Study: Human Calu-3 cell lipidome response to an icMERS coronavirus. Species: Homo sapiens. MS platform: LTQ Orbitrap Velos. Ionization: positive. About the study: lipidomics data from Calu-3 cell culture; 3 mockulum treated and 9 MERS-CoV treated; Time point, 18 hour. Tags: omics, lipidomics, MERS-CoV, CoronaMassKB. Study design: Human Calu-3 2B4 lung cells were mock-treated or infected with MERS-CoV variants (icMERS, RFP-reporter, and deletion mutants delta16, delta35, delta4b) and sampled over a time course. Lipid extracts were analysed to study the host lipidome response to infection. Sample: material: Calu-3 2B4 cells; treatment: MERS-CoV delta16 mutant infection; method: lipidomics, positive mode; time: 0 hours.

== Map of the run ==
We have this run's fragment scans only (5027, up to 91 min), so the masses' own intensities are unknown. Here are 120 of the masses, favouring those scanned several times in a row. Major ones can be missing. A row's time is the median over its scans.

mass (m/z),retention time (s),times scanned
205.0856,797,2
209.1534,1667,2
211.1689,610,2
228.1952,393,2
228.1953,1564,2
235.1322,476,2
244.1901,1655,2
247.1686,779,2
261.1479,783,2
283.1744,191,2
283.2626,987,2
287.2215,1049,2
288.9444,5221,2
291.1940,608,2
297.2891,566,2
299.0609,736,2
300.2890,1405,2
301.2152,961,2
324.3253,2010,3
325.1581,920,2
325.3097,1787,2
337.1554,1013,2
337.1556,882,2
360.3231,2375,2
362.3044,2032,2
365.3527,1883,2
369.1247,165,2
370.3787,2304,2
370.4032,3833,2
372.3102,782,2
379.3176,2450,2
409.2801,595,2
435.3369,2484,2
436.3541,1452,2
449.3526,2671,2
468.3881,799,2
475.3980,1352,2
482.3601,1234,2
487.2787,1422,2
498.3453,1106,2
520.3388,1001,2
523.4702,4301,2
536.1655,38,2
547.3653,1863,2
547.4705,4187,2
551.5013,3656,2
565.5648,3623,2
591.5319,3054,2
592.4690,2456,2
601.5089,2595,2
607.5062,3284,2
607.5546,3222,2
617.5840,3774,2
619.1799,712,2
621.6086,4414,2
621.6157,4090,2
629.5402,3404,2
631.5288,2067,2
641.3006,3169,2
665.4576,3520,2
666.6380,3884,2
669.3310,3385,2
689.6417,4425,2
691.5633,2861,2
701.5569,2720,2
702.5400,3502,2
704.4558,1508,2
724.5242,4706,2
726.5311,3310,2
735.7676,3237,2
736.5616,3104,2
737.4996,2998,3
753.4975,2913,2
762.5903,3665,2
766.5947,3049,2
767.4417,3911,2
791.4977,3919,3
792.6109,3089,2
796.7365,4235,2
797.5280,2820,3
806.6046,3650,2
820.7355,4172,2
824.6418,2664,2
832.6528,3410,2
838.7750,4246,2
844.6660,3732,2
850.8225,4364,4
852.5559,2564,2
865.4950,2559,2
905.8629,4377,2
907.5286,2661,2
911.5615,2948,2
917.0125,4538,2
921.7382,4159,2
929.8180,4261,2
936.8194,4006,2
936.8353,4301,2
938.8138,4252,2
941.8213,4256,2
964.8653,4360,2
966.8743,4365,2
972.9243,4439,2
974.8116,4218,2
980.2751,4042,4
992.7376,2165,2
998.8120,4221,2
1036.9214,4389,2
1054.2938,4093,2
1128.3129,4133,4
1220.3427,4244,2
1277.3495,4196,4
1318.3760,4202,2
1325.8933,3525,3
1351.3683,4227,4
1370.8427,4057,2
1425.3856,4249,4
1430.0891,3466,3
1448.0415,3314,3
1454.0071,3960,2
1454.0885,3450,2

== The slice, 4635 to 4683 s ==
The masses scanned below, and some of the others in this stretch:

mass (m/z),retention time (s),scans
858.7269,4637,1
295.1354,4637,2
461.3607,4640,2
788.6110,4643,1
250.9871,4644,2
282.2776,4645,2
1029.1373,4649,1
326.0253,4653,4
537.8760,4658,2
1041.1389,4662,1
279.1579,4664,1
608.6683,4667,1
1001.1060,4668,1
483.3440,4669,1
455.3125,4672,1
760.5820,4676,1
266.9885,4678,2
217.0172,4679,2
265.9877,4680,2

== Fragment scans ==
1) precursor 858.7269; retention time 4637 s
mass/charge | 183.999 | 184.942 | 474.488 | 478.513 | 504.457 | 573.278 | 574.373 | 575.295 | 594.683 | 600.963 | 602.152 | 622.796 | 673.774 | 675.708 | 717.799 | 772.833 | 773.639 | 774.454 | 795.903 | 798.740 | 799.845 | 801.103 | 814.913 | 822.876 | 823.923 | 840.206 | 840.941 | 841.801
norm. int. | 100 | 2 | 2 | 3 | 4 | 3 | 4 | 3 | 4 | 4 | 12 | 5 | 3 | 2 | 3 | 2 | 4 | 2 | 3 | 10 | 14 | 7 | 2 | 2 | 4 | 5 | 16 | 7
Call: Best ion formula, uncertain: C50H101NO7P+. This ion alone may not settle the call.

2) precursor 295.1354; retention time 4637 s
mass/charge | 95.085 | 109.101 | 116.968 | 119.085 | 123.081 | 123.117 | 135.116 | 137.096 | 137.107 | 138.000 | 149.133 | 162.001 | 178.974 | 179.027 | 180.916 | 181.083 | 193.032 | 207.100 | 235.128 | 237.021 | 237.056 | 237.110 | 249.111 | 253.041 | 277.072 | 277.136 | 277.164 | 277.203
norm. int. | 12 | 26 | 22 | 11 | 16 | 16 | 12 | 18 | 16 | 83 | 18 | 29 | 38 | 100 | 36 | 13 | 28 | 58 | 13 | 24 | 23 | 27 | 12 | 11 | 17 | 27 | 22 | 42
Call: Small ions: 149.133 C11H17+, 135.116 C10H15+, 123.117 C9H15+, 123.081 C8H11O+, 119.085 C9H11+, 109.101 C8H13+, 95.085 C7H11+. No confident formula. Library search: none.

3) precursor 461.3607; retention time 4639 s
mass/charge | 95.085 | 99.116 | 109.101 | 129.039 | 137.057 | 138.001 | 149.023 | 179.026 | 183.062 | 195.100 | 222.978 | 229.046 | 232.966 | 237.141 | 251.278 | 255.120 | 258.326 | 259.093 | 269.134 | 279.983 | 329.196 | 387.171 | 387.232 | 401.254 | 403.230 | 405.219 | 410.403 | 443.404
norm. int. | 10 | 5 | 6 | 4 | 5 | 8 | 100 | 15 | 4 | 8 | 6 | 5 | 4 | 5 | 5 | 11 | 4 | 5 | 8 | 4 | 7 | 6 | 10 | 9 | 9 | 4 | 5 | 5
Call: Best ion formula, uncertain: C29H49O4+. Estimated probability 0.72.
Chance of each structure for C29H48O4 [M+H]+:
- 1-O-decyl 2-O-undecyl benzene-1,2-dicarboxylate, CCCCCCCCCCCOC(=O)c1ccccc1C(=O)OCCCCCCCCCC, p=0.11
- 2-henicosoxycarbonylbenzoic acid, CCCCCCCCCCCCCCCCCCCCCOC(=O)c1ccccc1C(=O)O, p=0.04
- not listed, p=0.85
Annotated peaks:
- m/z 149.023 C8H5O3+
- m/z 109.101 C8H13+
- m/z 99.116 C7H15+
- m/z 95.085 C7H11+

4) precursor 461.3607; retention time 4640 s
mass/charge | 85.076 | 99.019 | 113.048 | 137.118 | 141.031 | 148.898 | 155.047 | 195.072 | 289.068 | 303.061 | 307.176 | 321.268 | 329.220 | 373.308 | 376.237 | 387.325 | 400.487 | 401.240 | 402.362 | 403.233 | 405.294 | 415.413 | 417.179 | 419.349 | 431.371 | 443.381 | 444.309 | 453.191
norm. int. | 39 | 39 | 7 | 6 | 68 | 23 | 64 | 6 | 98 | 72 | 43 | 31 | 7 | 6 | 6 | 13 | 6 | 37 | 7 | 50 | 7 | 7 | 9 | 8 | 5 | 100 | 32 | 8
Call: Best ion formula, uncertain: C29H49O4+. This scan alone may not settle the call. Some main peaks are unassigned, so the spectrum may be mixed.

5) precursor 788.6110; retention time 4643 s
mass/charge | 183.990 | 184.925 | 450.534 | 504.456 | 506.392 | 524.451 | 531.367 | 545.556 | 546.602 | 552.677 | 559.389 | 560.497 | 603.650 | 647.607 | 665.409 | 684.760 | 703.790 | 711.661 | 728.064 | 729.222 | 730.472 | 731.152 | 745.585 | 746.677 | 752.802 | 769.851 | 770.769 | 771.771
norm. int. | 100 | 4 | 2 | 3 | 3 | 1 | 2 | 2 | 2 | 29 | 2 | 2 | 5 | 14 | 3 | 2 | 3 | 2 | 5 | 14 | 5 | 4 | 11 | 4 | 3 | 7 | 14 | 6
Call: Best ion formula, uncertain: C44H87NO8P+. This scan alone may not settle the call.

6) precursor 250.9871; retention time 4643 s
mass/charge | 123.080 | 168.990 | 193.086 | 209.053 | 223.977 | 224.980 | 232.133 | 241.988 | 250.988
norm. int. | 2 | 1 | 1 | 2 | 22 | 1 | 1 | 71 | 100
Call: Likely inorganic or metal-containing ion. Estimated probability 0.80.

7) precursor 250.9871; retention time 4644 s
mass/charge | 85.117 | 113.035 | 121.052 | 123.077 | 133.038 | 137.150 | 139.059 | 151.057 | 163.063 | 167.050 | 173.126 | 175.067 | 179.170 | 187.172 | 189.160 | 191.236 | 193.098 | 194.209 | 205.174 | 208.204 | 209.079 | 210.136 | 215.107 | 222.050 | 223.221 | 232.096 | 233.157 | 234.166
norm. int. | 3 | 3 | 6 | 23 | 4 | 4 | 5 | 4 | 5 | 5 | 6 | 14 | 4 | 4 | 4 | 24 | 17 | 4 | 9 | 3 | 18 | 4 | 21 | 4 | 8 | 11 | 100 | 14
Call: Likely inorganic or metal-containing ion. This scan alone may not settle the call. Estimated probability 0.78.

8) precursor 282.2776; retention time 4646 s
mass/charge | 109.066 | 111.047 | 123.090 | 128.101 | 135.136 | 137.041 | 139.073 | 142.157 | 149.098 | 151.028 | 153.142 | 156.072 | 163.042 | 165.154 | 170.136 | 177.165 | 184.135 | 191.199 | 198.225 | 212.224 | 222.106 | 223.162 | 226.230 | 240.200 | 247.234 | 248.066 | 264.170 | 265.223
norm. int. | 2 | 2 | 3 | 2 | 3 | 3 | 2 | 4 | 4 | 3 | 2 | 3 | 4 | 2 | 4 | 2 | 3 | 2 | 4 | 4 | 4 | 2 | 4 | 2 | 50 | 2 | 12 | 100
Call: Best ion formula, uncertain: C18H36NO+. This scan alone may not settle the call. Some main peaks are unassigned, so the spectrum may be mixed.

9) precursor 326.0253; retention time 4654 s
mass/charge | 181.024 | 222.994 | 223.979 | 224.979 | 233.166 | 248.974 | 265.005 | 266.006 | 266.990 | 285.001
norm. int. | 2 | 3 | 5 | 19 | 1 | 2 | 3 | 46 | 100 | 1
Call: Losses from the precursor: C2H4O2 to 266.006. Ranked ion formulas (unconfirmed): C12H12N3O4S2+, score 0.80. Top candidate: [M+H]+ of C12H11N3O4S2. If C12H12N3O4S2+: fragment formulas: 266.990 C10H7N2O3S2+, 266.006 C10H8N3O2S2+, 224.979 C8H5N2O2S2+, 223.979 C4H6N3O4S2+. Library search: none.

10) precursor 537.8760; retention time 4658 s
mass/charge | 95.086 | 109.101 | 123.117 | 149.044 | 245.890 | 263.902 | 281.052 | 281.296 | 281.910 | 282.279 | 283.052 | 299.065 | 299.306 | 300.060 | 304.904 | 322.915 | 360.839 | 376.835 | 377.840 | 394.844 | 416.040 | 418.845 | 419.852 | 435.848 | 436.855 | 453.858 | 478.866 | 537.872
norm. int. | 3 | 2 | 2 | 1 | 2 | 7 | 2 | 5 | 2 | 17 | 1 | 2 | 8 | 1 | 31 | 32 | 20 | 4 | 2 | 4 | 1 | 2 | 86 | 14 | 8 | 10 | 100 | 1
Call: Likely inorganic or metal-containing ion. Estimated probability 0.80.

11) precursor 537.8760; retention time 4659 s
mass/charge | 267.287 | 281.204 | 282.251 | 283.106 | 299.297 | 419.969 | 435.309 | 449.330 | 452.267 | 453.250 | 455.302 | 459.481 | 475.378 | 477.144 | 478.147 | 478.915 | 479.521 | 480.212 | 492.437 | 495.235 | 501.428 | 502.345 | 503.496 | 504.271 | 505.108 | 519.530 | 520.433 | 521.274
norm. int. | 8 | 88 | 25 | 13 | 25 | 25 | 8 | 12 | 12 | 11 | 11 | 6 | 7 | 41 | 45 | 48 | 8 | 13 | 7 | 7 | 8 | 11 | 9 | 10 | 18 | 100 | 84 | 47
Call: Likely inorganic or metal-containing ion. This scan alone may not settle the call. Estimated probability 0.77.

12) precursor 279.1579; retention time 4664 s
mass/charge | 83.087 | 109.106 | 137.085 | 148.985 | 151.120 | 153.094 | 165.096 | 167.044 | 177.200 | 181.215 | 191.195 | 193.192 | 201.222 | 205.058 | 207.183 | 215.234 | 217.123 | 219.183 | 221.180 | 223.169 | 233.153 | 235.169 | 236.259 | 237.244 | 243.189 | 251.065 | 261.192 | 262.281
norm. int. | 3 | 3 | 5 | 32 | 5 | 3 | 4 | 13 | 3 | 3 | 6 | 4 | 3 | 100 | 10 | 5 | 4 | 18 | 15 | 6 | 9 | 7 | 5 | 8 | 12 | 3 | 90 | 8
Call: Best ion formula, uncertain: C16H23O4+. Some main peaks are unassigned, so the spectrum may be mixed.

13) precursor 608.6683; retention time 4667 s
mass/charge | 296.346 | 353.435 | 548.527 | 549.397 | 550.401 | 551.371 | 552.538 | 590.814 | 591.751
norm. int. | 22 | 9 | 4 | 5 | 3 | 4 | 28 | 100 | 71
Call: Ion formula C41H86NO+; adduct and structure open. This scan alone may not settle the call.

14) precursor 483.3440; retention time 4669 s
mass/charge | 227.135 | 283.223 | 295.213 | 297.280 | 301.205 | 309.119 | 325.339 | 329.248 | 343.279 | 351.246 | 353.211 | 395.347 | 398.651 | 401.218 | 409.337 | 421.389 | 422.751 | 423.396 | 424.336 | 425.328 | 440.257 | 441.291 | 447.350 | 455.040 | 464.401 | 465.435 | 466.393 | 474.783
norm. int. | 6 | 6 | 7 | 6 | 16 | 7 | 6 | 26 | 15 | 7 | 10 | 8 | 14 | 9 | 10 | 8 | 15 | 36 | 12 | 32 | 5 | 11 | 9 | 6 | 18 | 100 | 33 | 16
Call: Best ion formula, uncertain: C29H48NaO4+. This ion alone may not settle the call.

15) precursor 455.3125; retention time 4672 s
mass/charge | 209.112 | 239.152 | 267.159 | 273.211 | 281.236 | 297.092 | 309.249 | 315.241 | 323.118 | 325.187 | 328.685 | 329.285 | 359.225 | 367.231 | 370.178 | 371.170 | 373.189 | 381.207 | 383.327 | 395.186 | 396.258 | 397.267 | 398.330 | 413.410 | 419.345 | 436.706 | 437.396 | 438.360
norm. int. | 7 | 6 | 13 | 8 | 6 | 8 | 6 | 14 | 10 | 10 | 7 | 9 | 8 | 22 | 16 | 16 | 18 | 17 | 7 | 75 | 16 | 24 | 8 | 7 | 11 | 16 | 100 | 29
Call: Best ion formula, uncertain: C27H44NaO4+. This ion alone may not settle the call.

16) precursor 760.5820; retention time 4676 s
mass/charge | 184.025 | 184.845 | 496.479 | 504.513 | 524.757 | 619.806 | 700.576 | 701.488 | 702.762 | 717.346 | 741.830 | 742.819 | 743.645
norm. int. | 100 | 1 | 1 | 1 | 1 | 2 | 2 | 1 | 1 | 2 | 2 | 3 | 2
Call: Best ion formula, uncertain: C42H83NO8P+. This scan alone may not settle the call.

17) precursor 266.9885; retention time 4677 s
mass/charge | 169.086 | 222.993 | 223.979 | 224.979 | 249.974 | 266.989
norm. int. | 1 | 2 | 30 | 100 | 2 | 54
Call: Likely inorganic or metal-containing ion. Estimated probability 0.80.

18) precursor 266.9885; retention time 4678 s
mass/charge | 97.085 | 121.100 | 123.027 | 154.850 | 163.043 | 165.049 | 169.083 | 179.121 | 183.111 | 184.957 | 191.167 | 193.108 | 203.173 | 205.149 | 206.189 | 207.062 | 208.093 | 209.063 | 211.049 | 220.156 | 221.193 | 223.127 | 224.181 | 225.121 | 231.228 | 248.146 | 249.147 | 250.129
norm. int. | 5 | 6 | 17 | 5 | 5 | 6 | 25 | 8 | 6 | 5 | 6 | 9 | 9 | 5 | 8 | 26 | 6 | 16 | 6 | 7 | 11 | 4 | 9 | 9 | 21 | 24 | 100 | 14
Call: Likely inorganic or metal-containing ion. This scan alone may not settle the call. Estimated probability 0.78.

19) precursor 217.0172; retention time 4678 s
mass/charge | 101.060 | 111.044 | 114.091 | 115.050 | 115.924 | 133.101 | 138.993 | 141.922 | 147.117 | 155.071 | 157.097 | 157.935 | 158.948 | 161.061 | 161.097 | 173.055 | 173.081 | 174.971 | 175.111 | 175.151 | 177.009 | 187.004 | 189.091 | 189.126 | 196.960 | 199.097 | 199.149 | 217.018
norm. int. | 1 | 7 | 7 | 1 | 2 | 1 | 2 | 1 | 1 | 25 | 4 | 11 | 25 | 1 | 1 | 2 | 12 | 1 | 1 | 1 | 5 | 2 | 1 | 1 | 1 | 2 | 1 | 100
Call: Small ions: 111.044 C6H7O2+. No confident formula. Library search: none.

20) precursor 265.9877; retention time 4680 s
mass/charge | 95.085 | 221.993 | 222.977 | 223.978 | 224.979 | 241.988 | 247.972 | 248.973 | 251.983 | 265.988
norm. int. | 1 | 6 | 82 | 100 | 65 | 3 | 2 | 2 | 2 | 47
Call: Likely inorganic or metal-containing ion. Estimated probability 0.80.

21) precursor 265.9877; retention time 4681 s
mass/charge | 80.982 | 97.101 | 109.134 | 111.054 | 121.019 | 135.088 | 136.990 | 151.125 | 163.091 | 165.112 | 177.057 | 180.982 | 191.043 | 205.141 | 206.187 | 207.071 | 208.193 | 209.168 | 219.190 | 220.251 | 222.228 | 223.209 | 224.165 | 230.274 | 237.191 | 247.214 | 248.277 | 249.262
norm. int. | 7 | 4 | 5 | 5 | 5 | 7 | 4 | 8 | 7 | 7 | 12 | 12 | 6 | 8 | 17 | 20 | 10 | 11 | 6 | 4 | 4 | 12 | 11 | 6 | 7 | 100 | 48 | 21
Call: Likely inorganic or metal-containing ion. This scan alone may not settle the call. Estimated probability 0.78.

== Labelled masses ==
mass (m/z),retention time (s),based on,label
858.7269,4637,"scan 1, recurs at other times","tentatively C50H101NO7P+ (perhaps background, or a peak's tail)"
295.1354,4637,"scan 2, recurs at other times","unknown (perhaps background, or a peak's tail)"
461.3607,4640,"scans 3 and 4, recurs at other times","tentatively C29H49O4+ (perhaps background, or a peak's tail)"
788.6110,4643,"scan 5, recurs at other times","tentatively C44H87NO8P+ (perhaps background, or a peak's tail)"
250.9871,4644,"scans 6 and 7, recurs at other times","probably an inorganic or metal-containing ion (perhaps background, or a peak's tail)"
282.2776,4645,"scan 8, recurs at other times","tentatively C18H36NO+ (the spectrum may be mixed) (perhaps background, or a peak's tail)"
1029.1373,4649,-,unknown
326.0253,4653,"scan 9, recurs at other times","unknown (perhaps background, or a peak's tail)"
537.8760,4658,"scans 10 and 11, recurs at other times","probably an inorganic or metal-containing ion (perhaps background, or a peak's tail)"
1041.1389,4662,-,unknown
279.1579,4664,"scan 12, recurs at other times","tentatively C16H23O4+ (the spectrum may be mixed) (perhaps background, or a peak's tail)"
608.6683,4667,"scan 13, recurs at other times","probably C41H86NO+ (perhaps background, or a peak's tail)"
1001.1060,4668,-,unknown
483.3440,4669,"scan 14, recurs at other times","tentatively C29H48NaO4+ (perhaps background, or a peak's tail)"
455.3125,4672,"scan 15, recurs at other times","tentatively C27H44NaO4+ (perhaps background, or a peak's tail)"
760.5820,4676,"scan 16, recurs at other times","tentatively C42H83NO8P+ (perhaps background, or a peak's tail)"
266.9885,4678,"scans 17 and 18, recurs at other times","probably an inorganic or metal-containing ion (perhaps background, or a peak's tail)"
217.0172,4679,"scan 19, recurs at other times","unknown (perhaps background, or a peak's tail)"
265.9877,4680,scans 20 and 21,probably an inorganic or metal-containing ion